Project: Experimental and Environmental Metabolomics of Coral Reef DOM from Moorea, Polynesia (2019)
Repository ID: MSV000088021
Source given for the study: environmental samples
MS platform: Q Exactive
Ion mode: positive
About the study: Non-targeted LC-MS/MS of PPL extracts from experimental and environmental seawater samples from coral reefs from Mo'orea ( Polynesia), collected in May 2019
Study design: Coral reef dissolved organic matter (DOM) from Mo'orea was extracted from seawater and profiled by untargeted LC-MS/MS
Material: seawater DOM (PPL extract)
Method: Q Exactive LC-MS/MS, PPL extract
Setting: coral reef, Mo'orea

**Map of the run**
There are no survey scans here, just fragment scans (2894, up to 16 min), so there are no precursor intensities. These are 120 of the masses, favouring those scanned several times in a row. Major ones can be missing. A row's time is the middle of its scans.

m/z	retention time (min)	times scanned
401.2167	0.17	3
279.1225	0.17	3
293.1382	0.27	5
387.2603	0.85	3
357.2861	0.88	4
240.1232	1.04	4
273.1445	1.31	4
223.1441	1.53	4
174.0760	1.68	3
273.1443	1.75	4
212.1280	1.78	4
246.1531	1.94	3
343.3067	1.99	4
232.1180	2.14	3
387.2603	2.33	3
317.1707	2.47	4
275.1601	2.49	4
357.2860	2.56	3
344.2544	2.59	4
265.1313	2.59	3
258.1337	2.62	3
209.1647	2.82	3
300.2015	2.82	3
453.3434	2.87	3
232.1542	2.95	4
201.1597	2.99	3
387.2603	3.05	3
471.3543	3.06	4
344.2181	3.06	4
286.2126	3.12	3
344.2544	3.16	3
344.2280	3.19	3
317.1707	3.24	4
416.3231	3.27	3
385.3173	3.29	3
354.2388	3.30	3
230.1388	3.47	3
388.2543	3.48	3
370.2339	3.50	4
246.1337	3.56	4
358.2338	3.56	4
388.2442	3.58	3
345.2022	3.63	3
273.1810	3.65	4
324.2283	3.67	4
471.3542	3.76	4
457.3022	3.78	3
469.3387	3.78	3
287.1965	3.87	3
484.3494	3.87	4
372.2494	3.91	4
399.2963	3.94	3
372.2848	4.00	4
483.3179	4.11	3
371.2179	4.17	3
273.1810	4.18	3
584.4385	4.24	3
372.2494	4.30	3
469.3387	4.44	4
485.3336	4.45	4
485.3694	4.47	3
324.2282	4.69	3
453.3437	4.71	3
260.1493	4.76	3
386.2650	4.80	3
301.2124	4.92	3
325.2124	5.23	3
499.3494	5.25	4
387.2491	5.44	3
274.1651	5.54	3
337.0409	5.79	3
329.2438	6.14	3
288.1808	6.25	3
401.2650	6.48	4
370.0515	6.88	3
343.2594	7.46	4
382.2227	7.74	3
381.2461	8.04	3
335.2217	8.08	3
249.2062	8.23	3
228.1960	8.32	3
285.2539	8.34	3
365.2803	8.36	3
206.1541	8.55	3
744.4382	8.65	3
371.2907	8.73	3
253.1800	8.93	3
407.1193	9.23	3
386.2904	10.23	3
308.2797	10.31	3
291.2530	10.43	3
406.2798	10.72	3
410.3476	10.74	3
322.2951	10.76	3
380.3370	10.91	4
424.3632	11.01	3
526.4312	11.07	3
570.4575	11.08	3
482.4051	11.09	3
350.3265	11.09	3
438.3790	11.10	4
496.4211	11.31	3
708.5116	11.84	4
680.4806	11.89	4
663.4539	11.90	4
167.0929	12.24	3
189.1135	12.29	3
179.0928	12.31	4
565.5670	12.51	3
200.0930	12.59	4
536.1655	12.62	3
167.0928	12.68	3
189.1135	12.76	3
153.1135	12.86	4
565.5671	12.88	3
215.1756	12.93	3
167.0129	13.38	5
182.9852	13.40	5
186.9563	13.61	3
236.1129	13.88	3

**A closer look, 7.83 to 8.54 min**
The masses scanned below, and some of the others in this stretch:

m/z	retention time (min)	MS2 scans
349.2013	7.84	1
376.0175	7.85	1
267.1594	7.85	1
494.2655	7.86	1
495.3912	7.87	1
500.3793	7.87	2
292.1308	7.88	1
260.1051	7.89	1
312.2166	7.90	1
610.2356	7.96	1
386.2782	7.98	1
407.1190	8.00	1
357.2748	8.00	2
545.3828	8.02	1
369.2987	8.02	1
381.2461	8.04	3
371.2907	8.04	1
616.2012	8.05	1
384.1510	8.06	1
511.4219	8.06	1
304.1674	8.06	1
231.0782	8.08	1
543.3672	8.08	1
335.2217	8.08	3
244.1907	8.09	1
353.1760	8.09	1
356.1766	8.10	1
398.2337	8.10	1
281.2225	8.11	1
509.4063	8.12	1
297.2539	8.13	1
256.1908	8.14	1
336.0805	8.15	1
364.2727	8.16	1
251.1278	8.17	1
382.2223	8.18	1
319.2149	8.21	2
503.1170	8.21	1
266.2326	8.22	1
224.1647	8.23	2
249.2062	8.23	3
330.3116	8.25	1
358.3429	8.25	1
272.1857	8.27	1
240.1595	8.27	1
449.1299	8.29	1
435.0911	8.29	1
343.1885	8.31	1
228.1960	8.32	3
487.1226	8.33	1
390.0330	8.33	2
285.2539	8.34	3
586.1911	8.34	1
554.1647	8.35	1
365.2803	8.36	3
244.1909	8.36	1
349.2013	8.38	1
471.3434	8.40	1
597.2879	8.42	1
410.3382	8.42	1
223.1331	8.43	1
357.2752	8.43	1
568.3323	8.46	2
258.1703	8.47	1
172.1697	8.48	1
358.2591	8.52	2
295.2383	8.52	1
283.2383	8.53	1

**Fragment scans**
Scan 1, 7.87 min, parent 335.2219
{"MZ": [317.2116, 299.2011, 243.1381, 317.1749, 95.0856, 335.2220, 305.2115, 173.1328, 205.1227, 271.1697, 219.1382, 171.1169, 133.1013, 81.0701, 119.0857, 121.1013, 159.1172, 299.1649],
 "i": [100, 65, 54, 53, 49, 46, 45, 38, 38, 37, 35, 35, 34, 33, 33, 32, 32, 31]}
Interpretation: Composition C20H31O4+; not identified further. Confidence 1.00.
Peak formulas, by exact mass: 335.2220 = precursor; 317.2116 = C20H29O3+; 305.2115 = C19H29O3+; 299.2011 = C20H27O2+; 271.1697 = C18H23O2+; 219.1382 = C14H19O2+; 205.1227 = C13H17O2+; 173.1328 = C13H17+; 171.1169 = C13H15+; 159.1172 = C12H15+; 133.1013 = C10H13+; 121.1013 = C9H13+; 119.0857 = C9H11+; 95.0856 = C7H11+; 81.0701 = C6H9+

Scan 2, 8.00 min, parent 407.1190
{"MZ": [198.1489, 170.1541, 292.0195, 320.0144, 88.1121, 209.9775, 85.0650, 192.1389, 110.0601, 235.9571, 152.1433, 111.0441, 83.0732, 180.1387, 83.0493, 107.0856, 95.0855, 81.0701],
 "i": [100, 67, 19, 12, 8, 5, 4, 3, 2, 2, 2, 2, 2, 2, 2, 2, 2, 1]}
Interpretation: Small ions: 170.1541 C10H20NO+, 88.1121 C5H14N+. Ranked ion formulas (unconfirmed): C20H24ClN2O3S+ 0.47.

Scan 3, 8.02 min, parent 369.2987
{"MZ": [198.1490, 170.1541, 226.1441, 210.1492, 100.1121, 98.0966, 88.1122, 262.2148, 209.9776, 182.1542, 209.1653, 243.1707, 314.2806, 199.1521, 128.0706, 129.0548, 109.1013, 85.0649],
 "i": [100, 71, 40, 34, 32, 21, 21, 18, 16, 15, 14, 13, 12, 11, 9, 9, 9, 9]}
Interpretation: Small ions: 129.0548 C6H9O3+, 109.1013 C8H13+, 100.1121 C6H14N+, 98.0966 C6H12N+, 88.1122 C5H14N+, 85.0649 C5H9O+.

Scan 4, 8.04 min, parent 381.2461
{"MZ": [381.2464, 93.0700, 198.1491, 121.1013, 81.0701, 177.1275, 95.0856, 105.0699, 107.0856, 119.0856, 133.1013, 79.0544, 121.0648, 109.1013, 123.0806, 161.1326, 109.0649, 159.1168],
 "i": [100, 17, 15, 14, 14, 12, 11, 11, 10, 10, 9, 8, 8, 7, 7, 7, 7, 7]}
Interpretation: Small ions: 161.1326 C12H17+, 159.1168 C12H15+, 133.1013 C10H13+, 123.0806 C8H11O+, 121.1013 C9H13+, 121.0648 C8H9O+, 119.0856 C9H11+, 109.1013 C8H13+, 109.0649 C7H9O+, 107.0856 C8H11+, 105.0699 C8H9+, 95.0856 C7H11+, 93.0700 C7H9+, 81.0701 C6H9+, 79.0544 C6H7+.

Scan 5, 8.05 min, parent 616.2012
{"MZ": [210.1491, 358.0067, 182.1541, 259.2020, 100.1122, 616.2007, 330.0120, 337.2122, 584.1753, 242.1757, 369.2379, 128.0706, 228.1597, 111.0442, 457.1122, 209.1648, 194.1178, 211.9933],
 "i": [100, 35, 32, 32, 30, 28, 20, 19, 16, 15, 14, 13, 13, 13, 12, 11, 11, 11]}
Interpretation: Losses from the precursor: CH4O to 584.1753. Small ions: 111.0442 C6H7O2+, 100.1122 C6H14N+.

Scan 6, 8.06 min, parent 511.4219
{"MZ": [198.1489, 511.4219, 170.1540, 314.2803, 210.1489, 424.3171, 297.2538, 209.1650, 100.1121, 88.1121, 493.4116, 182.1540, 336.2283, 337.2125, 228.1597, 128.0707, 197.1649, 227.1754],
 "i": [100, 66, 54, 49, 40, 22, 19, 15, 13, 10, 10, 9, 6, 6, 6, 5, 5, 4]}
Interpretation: Ion C28H55N4O4+, likely [M+H]+ of C28H54N4O4; structure open. Confidence 0.97.
Peak formulas, by exact mass: 511.4219 = precursor; 493.4116 = C28H53N4O3+; 424.3171 = C23H42N3O4+; 314.2803 = C17H36N3O2+; 297.2538 = C17H33N2O2+; 228.1597 = C12H22NO3+; 227.1754 = C12H23N2O2+; 210.1489 = C12H20NO2+; 209.1650 = C12H21N2O+; 198.1489 = C11H20NO2+; 197.1649 = C11H21N2O+; 182.1540 = C11H20NO+; 170.1540 = C10H20NO+; 100.1121 = C6H14N+; 88.1121 = C5H14N+
Chance of each structure for C28H54N4O4 [M+H]+: CCCCCNC(=O)CCCCC(=O)NCCCCCCNC(=O)CCCCC(=O)NCCCCC (in silico), p=17%; not listed, p=83%

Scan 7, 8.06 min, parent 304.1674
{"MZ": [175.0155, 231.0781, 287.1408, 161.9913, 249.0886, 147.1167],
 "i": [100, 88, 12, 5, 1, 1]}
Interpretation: Ion C14H27NO4P+, likely [M+NH4]+ of C14H23O4P; structure open. Confidence 0.97.
Peak formulas, by exact mass: 287.1408 = C14H24O4P+; 231.0781 = C10H16O4P+; 175.0155 = C6H8O4P+
Chance of each structure for C14H23O4P [M+NH4]+: dibutyl phenyl phosphate, CCCCOP(=O)(OCCCC)Oc1ccccc1, p=10%; (2,4-ditert-butylphenyl) dihydrogen phosphate, CC(C)(C)c1ccc(OP(=O)(O)O)c(C(C)(C)C)c1, p=9%; (3,5-ditert-butylphenyl) dihydrogen phosphate, CC(C)(C)c1cc(OP(=O)(O)O)cc(C(C)(C)C)c1, p=5%; not listed, p=76%

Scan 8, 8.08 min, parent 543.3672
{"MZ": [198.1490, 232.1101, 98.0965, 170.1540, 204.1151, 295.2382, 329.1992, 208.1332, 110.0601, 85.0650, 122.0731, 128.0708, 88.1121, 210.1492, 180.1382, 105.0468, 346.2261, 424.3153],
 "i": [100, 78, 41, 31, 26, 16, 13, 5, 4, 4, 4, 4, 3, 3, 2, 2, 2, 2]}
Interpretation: Small ions: 170.1540 C10H20NO+, 98.0965 C6H12N+.

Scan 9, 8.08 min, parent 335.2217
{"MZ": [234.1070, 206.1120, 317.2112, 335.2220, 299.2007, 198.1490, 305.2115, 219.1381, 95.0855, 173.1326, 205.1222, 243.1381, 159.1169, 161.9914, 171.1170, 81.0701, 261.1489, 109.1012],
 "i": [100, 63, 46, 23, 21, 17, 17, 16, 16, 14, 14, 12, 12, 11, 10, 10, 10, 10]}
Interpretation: Composition C20H31O4+; not identified further.

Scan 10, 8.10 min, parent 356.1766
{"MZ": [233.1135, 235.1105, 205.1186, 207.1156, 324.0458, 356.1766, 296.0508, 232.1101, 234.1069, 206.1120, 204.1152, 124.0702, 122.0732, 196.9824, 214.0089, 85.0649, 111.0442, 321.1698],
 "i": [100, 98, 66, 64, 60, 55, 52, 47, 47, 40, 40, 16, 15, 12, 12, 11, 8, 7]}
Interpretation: Small ions: 111.0442 C6H7O2+, 85.0649 C5H9O+.

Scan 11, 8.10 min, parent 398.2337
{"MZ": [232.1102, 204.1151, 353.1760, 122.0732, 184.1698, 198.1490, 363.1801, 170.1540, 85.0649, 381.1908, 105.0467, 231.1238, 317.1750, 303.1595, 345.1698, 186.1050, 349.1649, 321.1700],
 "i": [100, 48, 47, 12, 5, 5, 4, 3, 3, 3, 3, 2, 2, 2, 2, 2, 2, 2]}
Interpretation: Losses from the precursor: C2H7N to 353.1760. Ranked ion formulas (unconfirmed): C24H32NO4+ 0.29.

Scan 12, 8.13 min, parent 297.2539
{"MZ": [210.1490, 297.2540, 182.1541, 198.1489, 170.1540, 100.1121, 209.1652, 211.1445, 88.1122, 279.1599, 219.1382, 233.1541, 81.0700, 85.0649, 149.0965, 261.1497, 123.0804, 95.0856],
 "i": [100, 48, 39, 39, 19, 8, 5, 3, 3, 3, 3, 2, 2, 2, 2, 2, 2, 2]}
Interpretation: Tentative composition C17H33N2O2+. Confidence 0.82.
Peak formulas, by exact mass: 297.2540 = precursor; 210.1490 = C12H20NO2+; 209.1652 = C12H21N2O+; 198.1489 = C11H20NO2+; 182.1541 = C11H20NO+; 170.1540 = C10H20NO+; 100.1121 = C6H14N+

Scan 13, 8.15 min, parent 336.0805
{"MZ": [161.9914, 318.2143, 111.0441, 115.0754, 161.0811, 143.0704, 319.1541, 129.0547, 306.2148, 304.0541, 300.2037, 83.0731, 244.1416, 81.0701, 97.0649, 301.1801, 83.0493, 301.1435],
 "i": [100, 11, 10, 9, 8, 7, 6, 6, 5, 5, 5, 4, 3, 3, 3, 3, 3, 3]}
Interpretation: Small ions: 161.0811 C7H13O4+, 143.0704 C7H11O3+, 129.0547 C6H9O3+, 115.0754 C6H11O2+, 111.0441 C6H7O2+.

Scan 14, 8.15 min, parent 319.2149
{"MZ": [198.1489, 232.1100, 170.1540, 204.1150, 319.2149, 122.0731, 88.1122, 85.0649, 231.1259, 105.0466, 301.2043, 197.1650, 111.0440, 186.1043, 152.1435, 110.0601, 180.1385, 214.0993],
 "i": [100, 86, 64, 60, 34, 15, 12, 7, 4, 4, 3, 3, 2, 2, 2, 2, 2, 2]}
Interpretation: Small ions: 170.1540 C10H20NO+, 88.1122 C5H14N+, 85.0649 C5H9O+. Ranked ion formulas (unconfirmed): C16H32ClN2O2+ 0.14.

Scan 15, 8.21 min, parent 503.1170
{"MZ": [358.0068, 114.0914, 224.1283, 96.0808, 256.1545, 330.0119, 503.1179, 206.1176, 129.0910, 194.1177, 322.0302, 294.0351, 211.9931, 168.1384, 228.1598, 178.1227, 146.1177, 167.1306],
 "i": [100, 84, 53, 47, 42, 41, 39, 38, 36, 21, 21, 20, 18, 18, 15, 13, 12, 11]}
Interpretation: Small ions: 168.1384 C10H18NO+, 146.1177 C7H16NO2+, 129.0910 C7H13O2+, 114.0914 C6H12NO+, 96.0808 C6H10N+. Ranked ion formulas (unconfirmed): C18H24N4O11P+ 0.23.

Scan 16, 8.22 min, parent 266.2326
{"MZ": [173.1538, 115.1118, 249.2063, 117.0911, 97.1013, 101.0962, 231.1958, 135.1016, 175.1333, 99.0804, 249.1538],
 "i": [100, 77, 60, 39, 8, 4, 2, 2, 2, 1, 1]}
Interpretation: Likely Tri(propylene glycol) butyl ether, CCCCOCC(C)OCC(C)OCC(C)O (C13H28O4, [M+NH4]+). Confidence 0.71.
Peak formulas, by exact mass: 249.2063 = C13H29O4+; 173.1538 = C10H21O2+ (piece *C(C)COC(C)COCCCC); 117.0911 = C6H13O2+ (piece *CC(C)OCC(C)O); 115.1118 = C7H15O+ (piece *C(C)COCCCC); 97.1013 = C7H13+
Chance of each structure for C13H28O4 [M+NH4]+: Tri(propylene glycol) butyl ether, CCCCOCC(C)OCC(C)OCC(C)O, p=71%; 3-[3-(3-butoxypropoxy)propoxy]propan-1-ol, CCCCOCCCOCCCOCCCO, p=8%; not listed, p=21%

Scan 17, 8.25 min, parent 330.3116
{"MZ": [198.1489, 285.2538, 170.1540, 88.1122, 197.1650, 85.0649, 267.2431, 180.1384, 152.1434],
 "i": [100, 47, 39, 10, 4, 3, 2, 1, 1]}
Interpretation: Losses from the precursor: C2H7N to 285.2538. Small ions: 170.1540 C10H20NO+, 88.1122 C5H14N+. Ranked ion formulas (unconfirmed): C18H40N3O2+ 0.19.

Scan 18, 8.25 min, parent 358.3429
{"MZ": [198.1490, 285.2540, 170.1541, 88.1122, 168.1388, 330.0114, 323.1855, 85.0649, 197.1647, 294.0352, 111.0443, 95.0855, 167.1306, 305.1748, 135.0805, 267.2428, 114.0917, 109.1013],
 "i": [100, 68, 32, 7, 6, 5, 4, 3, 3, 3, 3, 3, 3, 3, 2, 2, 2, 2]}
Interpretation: Small ions: 170.1541 C10H20NO+, 88.1122 C5H14N+. Ranked ion formulas (unconfirmed): C20H44N3O2+ 0.09.

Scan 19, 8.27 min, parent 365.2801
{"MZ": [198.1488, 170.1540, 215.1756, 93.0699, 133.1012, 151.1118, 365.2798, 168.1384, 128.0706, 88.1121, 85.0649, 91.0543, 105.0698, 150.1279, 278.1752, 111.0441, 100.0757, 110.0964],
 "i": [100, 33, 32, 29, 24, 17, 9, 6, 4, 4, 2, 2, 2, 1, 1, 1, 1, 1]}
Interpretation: Ion C21H37N2O3+, likely [M+H]+ of C21H36N2O3; structure open. Confidence 0.85.
Peak formulas, by exact mass: 365.2798 = precursor; 215.1756 = C11H23N2O2+; 198.1488 = C11H20NO2+; 170.1540 = C10H20NO+; 168.1384 = C10H18NO+; 151.1118 = C10H15O+; 133.1012 = C10H13+; 93.0699 = C7H9+

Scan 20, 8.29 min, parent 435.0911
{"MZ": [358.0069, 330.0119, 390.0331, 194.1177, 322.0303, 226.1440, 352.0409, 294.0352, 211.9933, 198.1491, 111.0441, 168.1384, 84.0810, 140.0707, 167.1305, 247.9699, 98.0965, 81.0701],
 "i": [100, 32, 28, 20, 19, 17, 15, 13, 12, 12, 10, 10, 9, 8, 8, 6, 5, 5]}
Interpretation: Losses from the precursor: C2H7N to 390.0331. Small ions: 168.1384 C10H18NO+, 140.0707 C7H10NO2+, 111.0441 C6H7O2+, 98.0965 C6H12N+, 84.0810 C5H10N+, 81.0701 C6H9+. Ranked ion formulas (unconfirmed): C14H20N4O10P+ 0.27.

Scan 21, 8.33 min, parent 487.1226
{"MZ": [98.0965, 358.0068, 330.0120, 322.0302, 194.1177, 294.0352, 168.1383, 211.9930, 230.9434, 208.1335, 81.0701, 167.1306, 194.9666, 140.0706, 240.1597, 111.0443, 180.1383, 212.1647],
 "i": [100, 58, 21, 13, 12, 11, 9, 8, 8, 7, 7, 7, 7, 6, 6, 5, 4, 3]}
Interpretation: Small ions: 168.1383 C10H18NO+, 140.0706 C7H10NO2+, 98.0965 C6H12N+, 81.0701 C6H9+.

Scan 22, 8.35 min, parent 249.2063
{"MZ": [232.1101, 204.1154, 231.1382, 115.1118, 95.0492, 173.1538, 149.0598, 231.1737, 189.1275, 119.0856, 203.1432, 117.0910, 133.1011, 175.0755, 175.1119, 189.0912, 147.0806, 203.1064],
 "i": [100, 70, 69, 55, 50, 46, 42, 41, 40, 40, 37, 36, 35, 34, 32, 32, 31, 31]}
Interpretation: Comes out with scan 16, and together they fit one molecule, C13H28O4, as [M+NH4]+ there and [M+H]+ here. So this ion is probably C13H29O4+.

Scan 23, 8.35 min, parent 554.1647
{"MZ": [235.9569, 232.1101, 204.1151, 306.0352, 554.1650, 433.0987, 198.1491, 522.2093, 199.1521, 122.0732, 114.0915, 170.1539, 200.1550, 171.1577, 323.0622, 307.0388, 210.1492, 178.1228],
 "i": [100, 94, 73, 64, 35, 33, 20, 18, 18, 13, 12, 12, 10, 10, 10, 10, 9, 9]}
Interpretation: Small ions: 170.1539 C10H20NO+, 114.0915 C6H12NO+. Ranked ion formulas (unconfirmed): C21H33NO14P+ 0.31.

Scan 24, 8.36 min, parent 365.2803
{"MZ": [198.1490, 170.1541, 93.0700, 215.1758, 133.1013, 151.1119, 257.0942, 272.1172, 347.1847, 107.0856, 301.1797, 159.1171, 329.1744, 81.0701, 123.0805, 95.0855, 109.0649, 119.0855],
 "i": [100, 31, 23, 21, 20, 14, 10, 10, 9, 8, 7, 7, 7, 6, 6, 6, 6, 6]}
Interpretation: Ion C21H37N2O3+, likely [M+H]+ of C21H36N2O3; structure open. Confidence 0.83.
Peak formulas, by exact mass: 215.1758 = C11H23N2O2+; 198.1490 = C11H20NO2+; 170.1541 = C10H20NO+; 159.1171 = C12H15+; 151.1119 = C10H15O+; 133.1013 = C10H13+; 123.0805 = C8H11O+; 119.0855 = C9H11+; 109.0649 = C7H9O+; 107.0856 = C8H11+; 95.0855 = C7H11+; 93.0700 = C7H9+; 81.0701 = C6H9+

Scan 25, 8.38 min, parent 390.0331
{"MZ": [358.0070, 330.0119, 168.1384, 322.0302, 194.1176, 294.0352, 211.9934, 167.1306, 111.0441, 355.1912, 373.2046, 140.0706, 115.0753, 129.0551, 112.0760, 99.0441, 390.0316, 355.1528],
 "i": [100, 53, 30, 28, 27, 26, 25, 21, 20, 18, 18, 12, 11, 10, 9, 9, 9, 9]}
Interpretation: Losses from the precursor: CH4O to 358.0070, C2H4O2 to 330.0119. Small ions: 168.1384 C10H18NO+, 140.0706 C7H10NO2+, 129.0551 C6H9O3+, 115.0753 C6H11O2+, 112.0760 C6H10NO+, 111.0441 C6H7O2+, 99.0441 C5H7O2+. Ranked ion formulas (unconfirmed): C16H18Cl2NO4S+ 0.17.

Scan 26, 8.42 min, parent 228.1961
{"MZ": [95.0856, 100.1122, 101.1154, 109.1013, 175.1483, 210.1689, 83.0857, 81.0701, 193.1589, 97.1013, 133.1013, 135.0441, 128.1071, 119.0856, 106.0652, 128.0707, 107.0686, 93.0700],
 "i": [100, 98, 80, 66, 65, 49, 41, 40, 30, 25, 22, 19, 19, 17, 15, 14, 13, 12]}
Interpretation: Ion C13H26NO2+, likely [M+H]+ of C13H25NO2; structure open. Confidence 0.87.
Peak formulas, by exact mass: 193.1589 = C13H21O+; 175.1483 = C13H19+; 133.1013 = C10H13+; 128.1071 = C7H14NO+; 119.0856 = C9H11+; 109.1013 = C8H13+; 106.0652 = C7H8N+; 100.1122 = C6H14N+; 97.1013 = C7H13+; 95.0856 = C7H11+; 93.0700 = C7H9+; 83.0857 = C6H11+; 81.0701 = C6H9+

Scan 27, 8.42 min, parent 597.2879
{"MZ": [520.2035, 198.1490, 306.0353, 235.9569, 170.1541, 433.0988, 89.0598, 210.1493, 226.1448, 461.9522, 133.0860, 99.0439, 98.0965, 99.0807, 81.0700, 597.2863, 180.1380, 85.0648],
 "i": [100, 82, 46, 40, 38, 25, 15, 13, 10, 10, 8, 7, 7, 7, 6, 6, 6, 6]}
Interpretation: Small ions: 170.1541 C10H20NO+, 133.0860 C6H13O3+, 99.0807 C6H11O+, 99.0439 C5H7O2+, 98.0965 C6H12N+, 89.0598 C4H9O2+, 85.0648 C5H9O+, 81.0700 C6H9+.

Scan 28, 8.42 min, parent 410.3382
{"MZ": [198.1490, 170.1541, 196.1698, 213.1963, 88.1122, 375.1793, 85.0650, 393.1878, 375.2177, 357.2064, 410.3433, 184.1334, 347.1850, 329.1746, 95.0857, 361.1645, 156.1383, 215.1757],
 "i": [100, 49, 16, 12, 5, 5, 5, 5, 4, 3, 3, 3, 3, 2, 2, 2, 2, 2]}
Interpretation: Ion C23H44N3O3+, likely [M+H]+ of C23H43N3O3; structure open. Confidence 0.71.
Peak formulas, by exact mass: 213.1963 = C12H25N2O+; 198.1490 = C11H20NO2+; 196.1698 = C12H22NO+; 170.1541 = C10H20NO+; 88.1122 = C5H14N+; 85.0650 = C5H9O+

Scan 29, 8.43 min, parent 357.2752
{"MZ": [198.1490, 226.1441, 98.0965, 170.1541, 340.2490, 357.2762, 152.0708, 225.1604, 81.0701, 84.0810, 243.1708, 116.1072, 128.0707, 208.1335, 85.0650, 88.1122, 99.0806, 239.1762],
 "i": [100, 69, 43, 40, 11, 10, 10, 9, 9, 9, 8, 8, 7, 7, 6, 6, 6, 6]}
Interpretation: Ion C19H37N2O4+, likely [M+H]+ of C19H36N2O4; structure open. Confidence 0.85.
Peak formulas, by exact mass: 357.2762 = precursor; 340.2490 = C19H34NO4+; 243.1708 = C12H23N2O3+; 239.1762 = C13H23N2O2+; 226.1441 = C12H20NO3+; 225.1604 = C12H21N2O2+; 198.1490 = C11H20NO2+; 170.1541 = C10H20NO+; 152.0708 = C8H10NO2+; 116.1072 = C6H14NO+; 99.0806 = C6H11O+; 98.0965 = C6H12N+; 88.1122 = C5H14N+; 85.0650 = C5H9O+; 84.0810 = C5H10N+; 81.0701 = C6H9+

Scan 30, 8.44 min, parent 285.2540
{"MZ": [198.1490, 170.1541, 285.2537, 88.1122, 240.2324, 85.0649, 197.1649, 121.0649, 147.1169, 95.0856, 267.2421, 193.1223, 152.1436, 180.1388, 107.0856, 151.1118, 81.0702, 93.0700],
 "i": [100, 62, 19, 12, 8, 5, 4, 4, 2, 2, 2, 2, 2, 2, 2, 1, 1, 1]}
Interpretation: [M+H]+ of C16H32N2O2; best candidate, uncertain: N,N'-dipentylhexanediamide, CCCCCNC(=O)CCCCC(=O)NCCCCC. Confidence 0.58. Likely class: Fatty Acyls.
Peak formulas, by exact mass: 285.2537 = precursor; 240.2324 = C15H30NO+; 198.1490 = C11H20NO2+; 197.1649 = C11H21N2O+; 170.1541 = C10H20NO+; 121.0649 = C8H9O+; 88.1122 = C5H14N+; 85.0649 = C5H9O+
Chance of each structure for C16H32N2O2 [M+H]+: N,N'-dipentylhexanediamide, CCCCCNC(=O)CCCCC(=O)NCCCCC, p=58%; N,N'-bis(3-methylbutyl)hexanediamide, CC(C)CCNC(=O)CCCCC(=O)NCCC(C)C, p=6%; not listed, p=36%

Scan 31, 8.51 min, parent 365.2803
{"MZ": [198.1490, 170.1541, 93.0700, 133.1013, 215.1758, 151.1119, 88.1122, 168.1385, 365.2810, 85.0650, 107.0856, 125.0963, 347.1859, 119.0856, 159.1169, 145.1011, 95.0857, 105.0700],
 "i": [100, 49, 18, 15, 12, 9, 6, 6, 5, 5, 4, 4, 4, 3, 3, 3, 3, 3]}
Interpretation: Ion C21H37N2O3+, likely [M+H]+ of C21H36N2O3; structure open. Confidence 0.85.
Peak formulas, by exact mass: 365.2810 = precursor; 215.1758 = C11H23N2O2+; 198.1490 = C11H20NO2+; 170.1541 = C10H20NO+; 168.1385 = C10H18NO+; 151.1119 = C10H15O+; 133.1013 = C10H13+; 125.0963 = C8H13O+; 107.0856 = C8H11+; 93.0700 = C7H9+; 88.1122 = C5H14N+; 85.0650 = C5H9O+

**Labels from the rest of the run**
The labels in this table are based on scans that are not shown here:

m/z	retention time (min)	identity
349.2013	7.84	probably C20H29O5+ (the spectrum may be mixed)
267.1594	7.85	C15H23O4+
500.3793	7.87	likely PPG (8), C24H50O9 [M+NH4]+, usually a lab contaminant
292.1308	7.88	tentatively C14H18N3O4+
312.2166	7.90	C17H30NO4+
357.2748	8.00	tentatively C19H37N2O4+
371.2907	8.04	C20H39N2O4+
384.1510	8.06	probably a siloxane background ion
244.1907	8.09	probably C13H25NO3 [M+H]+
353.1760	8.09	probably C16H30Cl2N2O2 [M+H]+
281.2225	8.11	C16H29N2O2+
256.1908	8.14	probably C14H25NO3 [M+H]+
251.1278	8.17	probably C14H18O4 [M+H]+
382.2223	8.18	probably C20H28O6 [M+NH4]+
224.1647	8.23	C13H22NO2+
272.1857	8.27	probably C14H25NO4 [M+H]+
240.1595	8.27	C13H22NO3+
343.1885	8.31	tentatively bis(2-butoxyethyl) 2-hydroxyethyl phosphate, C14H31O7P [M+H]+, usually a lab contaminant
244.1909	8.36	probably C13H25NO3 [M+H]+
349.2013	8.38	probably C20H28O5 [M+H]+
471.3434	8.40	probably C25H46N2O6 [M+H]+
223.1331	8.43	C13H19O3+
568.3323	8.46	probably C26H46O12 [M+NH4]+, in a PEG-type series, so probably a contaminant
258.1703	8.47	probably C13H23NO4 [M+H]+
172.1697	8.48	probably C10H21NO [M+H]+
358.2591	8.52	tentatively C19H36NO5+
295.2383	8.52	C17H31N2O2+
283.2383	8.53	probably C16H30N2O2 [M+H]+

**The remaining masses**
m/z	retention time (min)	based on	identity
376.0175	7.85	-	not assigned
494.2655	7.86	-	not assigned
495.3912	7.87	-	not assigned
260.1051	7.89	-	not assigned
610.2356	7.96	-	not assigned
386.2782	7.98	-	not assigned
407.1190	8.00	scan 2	not assigned
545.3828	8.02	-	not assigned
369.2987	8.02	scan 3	not assigned
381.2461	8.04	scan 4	not assigned
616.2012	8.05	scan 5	not assigned
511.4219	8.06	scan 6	probably C28H54N4O4 [M+H]+
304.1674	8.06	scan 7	probably C14H23O4P [M+NH4]+
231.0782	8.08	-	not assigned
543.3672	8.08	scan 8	not assigned
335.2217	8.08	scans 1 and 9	C20H31O4+
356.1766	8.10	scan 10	not assigned
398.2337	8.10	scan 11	not assigned
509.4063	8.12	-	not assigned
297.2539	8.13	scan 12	tentatively C17H33N2O2+
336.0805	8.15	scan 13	not assigned
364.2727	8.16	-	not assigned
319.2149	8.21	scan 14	not assigned
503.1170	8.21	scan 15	not assigned
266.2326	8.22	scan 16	likely Tri(propylene glycol) butyl ether, C13H28O4 [M+NH4]+, usually a lab contaminant
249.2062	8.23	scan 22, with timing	probably [M+H]+ of the molecule that gives 266.2326 (likely Tri(propylene glycol) butyl ether), usually a lab contaminant
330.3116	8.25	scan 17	not assigned
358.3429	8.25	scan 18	not assigned
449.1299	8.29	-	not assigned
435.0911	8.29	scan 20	not assigned
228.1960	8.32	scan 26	probably C13H25NO2 [M+H]+
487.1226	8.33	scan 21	not assigned
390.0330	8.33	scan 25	not assigned
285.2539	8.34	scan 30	tentatively N,N'-dipentylhexanediamide, C16H32N2O2 [M+H]+, usually a lab contaminant
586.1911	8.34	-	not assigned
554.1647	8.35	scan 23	not assigned
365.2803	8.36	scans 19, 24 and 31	probably C21H36N2O3 [M+H]+
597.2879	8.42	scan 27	not assigned
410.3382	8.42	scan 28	probably C23H43N3O3 [M+H]+
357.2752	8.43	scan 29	probably C19H36N2O4 [M+H]+

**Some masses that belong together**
- At 8.22 min, 2 masses probably come from one molecule, likely Tri(propylene glycol) butyl ether (C13H28O4), usually a lab contaminant: 266.2326 [M+NH4]+ and 249.2062 [M+H]+.